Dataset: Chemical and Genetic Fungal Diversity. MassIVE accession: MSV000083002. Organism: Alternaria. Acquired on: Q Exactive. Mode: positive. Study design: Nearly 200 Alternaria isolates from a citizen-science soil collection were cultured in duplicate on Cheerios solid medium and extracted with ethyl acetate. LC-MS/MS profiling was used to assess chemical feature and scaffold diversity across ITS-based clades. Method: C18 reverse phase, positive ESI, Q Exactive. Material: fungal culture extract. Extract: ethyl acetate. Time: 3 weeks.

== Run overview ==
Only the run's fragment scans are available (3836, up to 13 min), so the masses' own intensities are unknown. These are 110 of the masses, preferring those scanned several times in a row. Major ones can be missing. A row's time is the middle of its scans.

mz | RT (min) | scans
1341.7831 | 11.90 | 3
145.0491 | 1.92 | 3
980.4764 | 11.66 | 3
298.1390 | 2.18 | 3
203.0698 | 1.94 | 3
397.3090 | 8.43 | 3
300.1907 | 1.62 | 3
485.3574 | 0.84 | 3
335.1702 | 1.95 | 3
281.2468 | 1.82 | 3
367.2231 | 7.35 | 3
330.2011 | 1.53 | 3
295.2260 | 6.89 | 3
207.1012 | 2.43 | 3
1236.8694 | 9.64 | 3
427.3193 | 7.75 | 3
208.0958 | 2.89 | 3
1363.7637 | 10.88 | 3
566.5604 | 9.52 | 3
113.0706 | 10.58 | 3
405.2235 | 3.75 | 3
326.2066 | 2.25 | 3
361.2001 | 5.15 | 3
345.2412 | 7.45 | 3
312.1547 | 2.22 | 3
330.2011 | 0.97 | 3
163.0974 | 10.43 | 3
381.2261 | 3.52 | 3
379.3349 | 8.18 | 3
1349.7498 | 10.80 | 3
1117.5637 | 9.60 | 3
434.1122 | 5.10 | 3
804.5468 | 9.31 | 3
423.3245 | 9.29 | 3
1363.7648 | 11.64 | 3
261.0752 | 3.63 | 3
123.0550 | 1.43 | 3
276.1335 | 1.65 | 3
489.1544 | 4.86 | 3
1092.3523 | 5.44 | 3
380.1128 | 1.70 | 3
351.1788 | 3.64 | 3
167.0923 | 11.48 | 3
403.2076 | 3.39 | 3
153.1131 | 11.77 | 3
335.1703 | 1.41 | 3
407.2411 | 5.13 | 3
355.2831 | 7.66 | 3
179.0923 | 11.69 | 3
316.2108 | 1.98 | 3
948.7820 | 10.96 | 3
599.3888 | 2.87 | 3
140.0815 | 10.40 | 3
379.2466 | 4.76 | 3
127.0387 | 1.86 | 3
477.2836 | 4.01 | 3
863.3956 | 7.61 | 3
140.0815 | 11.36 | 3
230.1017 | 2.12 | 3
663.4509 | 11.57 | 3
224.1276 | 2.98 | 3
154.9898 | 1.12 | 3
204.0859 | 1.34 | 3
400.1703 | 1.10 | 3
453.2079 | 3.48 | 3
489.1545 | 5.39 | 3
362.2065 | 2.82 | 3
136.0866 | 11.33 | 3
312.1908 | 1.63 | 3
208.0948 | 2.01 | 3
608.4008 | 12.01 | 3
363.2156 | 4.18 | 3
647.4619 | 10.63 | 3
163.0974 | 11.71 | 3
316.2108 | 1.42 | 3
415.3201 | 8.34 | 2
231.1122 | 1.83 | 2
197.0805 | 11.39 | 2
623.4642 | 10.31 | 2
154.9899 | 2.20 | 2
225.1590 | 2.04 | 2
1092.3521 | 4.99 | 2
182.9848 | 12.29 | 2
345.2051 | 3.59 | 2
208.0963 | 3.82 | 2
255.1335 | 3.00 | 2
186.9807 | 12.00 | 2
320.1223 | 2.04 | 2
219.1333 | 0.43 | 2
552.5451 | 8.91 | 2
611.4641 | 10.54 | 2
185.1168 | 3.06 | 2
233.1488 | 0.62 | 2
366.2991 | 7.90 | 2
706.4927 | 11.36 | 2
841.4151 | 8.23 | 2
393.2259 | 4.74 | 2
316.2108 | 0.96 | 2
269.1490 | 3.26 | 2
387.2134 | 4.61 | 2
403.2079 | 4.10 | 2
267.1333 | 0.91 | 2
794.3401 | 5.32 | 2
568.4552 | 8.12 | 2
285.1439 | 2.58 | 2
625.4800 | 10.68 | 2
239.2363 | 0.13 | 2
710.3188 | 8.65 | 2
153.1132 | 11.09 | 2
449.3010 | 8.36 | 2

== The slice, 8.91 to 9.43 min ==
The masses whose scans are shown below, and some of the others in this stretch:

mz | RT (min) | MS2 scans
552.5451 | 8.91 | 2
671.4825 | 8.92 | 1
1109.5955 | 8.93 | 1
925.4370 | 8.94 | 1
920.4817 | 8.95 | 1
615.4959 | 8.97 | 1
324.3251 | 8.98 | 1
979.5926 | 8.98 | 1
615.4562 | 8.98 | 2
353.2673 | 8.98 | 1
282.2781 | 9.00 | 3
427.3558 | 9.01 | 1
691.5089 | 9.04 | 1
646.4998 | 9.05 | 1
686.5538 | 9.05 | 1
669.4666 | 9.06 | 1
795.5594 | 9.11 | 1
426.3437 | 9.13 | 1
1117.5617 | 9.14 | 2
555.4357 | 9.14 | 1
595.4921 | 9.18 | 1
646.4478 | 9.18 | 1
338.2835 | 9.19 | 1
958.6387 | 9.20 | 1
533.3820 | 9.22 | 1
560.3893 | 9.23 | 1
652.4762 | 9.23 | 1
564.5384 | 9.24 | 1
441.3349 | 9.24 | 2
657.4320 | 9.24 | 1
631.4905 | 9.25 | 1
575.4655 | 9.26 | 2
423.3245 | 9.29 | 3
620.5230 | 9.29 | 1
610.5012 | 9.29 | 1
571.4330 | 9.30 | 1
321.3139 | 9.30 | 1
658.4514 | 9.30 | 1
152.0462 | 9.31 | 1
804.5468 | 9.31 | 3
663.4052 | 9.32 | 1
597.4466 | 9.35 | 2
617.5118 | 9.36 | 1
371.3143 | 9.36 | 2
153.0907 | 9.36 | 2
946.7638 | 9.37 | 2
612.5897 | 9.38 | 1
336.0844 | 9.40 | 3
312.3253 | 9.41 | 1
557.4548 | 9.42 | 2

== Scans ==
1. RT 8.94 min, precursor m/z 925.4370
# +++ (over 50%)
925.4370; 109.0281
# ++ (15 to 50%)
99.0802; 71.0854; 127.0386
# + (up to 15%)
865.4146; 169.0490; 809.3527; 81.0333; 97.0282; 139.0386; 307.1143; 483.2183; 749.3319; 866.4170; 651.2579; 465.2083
C44H70NaO19+; most likely C44H70O19 as [M+Na]+. No structure assigned.

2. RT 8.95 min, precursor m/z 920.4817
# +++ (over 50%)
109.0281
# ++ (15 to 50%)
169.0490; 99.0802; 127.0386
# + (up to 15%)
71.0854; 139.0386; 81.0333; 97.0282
Elutes with scan 1, and together they fit one molecule, C44H70O19, as [M+Na]+ there and [M+NH4]+ here. That would make the ion C44H74NO19+.

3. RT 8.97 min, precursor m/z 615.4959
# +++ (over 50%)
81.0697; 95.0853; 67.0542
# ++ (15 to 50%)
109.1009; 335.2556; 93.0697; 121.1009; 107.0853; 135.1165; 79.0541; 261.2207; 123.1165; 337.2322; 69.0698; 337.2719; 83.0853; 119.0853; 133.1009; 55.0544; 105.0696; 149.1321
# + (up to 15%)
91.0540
Ion formula C39H67O5+; adduct and structure open.

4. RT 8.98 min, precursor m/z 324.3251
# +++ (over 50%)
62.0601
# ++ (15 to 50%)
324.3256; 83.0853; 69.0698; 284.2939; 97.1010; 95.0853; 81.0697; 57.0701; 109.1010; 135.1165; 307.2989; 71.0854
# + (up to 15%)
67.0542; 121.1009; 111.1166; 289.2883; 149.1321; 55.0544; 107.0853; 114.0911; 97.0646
Ion formula C21H42NO+; adduct and structure open.

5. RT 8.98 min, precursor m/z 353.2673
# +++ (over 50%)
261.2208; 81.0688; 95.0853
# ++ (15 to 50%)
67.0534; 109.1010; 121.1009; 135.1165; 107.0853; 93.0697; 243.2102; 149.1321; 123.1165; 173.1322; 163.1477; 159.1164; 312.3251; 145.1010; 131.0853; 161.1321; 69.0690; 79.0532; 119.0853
Ion formula C21H37O4+; adduct and structure open.

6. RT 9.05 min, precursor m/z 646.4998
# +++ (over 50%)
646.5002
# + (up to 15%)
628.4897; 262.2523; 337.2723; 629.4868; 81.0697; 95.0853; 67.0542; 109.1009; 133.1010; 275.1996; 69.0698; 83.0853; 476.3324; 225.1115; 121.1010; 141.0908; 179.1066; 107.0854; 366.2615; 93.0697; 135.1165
C37H69NNaO6+; most likely C37H69NO6 as [M+Na]+. No structure assigned.

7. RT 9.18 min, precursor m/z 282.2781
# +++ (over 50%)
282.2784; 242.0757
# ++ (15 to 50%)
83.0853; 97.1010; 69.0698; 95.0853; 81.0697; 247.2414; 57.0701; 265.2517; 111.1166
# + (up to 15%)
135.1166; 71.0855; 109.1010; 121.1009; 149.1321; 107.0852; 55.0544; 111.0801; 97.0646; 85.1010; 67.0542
Mass differences fit NH3 to 265.2517, H2O + NH3 to 247.2414. Ion formula C18H36NO+; adduct and structure open. Class: Fatty Acyls.

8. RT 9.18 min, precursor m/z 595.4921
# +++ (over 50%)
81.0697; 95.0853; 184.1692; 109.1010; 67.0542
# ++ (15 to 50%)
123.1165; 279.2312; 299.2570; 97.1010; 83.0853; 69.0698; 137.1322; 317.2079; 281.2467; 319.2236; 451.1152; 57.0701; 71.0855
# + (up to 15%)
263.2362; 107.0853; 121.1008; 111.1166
C36H67O6+; most likely C36H66O6 as [M+H]+. No structure assigned.

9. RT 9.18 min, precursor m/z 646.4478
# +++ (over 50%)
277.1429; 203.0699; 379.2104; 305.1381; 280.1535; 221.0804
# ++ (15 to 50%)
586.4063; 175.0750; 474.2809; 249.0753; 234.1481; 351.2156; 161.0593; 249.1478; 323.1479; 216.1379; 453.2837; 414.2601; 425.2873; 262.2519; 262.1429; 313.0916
Formula: undetermined. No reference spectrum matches.

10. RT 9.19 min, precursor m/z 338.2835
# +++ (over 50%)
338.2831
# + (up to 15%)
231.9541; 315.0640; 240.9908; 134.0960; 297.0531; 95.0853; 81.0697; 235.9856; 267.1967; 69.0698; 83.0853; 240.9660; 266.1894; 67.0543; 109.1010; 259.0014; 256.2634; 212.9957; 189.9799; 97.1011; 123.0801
Low-mass fragments fit 134.0960 C9H12N+, 95.0853 C7H11+, 83.0853 C6H11+, 81.0697 C6H9+, 69.0698 C5H9+. Formula: undetermined. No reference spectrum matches.

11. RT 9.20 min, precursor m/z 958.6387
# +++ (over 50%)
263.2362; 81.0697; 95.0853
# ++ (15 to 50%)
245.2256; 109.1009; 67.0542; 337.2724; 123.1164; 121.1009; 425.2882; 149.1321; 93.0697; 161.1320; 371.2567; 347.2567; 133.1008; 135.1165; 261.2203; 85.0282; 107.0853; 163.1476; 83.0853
Low-mass fragments fit 123.1164 C9H15+, 109.1009 C8H13+, 95.0853 C7H11+, 81.0697 C6H9+, 67.0542 C5H7+. Formula: undetermined. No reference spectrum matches.

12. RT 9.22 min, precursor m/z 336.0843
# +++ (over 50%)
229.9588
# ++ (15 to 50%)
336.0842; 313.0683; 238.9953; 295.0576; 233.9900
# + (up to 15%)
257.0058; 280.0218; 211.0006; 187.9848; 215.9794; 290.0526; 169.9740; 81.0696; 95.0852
Mass differences fit C4H8 to 280.0218. Low-mass fragments fit 81.0696 C6H9+. Formula: undetermined. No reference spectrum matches.

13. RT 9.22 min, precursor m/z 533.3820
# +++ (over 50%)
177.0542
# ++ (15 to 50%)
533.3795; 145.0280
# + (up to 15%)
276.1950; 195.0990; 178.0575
Ion formula C32H53O6+; adduct and structure open. A better scan would help confirm this.

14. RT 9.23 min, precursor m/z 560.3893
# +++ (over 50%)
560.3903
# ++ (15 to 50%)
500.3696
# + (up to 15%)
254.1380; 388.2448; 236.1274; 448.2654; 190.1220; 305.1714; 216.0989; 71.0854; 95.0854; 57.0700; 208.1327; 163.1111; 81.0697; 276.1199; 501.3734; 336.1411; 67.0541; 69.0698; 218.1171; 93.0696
Mass differences fit C2H4O2 to 500.3696. C31H55NNaO6+; most likely C31H55NO6 as [M+Na]+. No structure assigned. A better scan would help confirm this.

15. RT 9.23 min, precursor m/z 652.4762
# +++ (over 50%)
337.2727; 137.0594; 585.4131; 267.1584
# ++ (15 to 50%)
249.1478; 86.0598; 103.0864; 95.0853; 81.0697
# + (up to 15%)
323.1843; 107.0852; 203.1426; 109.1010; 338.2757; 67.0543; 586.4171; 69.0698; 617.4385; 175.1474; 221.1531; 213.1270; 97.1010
Ion formula C37H66NO8+; adduct and structure open.

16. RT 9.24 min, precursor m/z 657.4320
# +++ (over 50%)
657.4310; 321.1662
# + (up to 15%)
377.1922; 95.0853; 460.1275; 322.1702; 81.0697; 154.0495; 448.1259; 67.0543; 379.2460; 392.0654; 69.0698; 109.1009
C37H62NaO8+; most likely C37H62O8 as [M+Na]+. No structure assigned. Another ion of the same compound would help confirm this.

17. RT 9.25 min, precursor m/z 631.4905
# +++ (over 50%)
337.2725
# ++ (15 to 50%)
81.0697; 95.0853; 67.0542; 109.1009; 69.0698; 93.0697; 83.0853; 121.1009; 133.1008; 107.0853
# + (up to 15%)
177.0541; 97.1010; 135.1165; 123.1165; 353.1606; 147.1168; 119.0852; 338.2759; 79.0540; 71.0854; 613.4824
Ion formula probably C39H67O6+.

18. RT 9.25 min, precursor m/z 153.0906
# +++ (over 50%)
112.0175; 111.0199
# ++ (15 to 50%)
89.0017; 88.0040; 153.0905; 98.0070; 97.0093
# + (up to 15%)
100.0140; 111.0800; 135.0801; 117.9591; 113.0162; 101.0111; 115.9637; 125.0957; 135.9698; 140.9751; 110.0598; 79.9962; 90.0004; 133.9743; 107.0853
Mass differences fit H2O to 135.0801, C2H2O to 111.0800. Ion formula C9H13O2+; adduct and structure open. A better scan would help confirm this. Some main peaks are unassigned, so the spectrum may be mixed.

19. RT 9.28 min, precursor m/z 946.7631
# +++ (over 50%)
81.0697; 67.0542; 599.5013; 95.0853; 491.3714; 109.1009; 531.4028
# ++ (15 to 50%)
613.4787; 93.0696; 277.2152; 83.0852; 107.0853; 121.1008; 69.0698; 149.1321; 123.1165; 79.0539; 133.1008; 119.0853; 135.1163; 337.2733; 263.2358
Ion formula probably C57H104NO9+.

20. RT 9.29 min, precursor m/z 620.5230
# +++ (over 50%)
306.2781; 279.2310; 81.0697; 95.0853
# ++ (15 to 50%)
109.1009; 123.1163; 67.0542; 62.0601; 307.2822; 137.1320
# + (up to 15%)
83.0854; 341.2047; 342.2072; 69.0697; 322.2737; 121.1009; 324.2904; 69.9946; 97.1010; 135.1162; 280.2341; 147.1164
Ion formula probably C38H70NO5+.

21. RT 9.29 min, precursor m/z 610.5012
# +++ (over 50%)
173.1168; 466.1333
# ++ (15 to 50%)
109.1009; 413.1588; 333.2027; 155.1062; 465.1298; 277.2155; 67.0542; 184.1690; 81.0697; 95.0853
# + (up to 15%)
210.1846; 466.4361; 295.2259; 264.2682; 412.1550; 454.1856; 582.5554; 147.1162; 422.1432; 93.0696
C36H68NO6+; most likely C36H64O6 as [M+NH4]+. No structure assigned. A better scan would help confirm this.

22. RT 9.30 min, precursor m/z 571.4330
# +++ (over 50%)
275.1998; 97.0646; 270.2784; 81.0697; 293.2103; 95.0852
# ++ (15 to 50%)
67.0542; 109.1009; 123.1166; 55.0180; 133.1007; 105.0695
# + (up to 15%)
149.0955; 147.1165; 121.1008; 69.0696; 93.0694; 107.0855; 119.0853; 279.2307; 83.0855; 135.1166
Low-mass fragments fit 109.1009 C8H13+, 97.0646 C6H9O+, 95.0852 C7H11+, 81.0697 C6H9+, 67.0542 C5H7+. Formula: undetermined. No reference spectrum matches.

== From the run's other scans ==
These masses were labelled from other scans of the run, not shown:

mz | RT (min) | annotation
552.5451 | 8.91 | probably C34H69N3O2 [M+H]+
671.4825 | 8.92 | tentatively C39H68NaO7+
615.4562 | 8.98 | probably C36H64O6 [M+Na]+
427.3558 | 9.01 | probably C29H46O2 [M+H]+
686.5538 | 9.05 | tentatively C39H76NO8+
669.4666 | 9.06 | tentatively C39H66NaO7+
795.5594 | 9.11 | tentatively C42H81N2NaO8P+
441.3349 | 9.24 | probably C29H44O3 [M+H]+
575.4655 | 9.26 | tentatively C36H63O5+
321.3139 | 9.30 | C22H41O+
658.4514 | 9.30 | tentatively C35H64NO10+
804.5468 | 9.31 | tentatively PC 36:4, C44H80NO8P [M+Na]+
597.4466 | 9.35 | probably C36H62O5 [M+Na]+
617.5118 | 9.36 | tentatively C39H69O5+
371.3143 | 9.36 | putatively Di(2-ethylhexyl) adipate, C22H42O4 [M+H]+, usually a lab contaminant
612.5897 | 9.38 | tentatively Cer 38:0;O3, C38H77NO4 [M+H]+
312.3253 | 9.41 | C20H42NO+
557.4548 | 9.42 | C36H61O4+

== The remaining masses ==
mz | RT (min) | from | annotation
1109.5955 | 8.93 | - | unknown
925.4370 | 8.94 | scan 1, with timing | probably [M+Na]+ of the molecule that gives 920.4817 (C44H70O19)
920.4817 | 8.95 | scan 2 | probably C44H70O19 [M+NH4]+
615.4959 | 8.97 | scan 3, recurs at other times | C39H67O5+ (perhaps background, or a peak's tail)
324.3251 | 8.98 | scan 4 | C21H42NO+
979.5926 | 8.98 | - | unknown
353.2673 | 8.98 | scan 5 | C21H37O4+
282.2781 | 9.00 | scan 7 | C18H36NO+
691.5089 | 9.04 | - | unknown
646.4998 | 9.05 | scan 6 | probably C37H69NO6 [M+Na]+
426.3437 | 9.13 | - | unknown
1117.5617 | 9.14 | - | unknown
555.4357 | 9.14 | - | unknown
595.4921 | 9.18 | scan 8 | probably C36H66O6 [M+H]+
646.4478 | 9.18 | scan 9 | unknown
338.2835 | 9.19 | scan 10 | unknown
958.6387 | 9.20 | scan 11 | unknown
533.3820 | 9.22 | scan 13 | probably C32H53O6+
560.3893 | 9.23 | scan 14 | probably C31H55NO6 [M+Na]+
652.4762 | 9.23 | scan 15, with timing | probably [M+NH4]+ of the molecule that gives 657.4320 (C37H62O8)
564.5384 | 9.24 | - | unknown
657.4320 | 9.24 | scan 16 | probably C37H62O8 [M+Na]+
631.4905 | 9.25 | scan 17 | tentatively C39H67O6+
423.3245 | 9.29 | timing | probably [M+H-H2O]+ of the molecule that gives 441.3349 (C29H44O3)
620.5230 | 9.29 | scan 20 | tentatively C38H70NO5+
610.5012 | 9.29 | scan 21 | probably C36H64O6 [M+NH4]+
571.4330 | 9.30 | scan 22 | unknown
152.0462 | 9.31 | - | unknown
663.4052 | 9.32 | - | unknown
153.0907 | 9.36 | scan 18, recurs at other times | probably C9H13O2+ (the spectrum may be mixed) (perhaps background, or a peak's tail)
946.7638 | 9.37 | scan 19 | tentatively C57H104NO9+
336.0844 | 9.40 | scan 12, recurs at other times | unknown (perhaps background, or a peak's tail)

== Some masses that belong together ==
- At 8.95 min, 2 masses probably come from one molecule, C44H70O19: 920.4817 [M+NH4]+ and 925.4370 [M+Na]+.
- At 9.24 min, 2 masses probably come from one molecule, C29H44O3: 441.3349 [M+H]+ and 423.3245 [M+H-H2O]+.
- At 9.24 min, 2 masses probably come from one molecule, C37H62O8: 657.4320 [M+Na]+ and 652.4762 [M+NH4]+.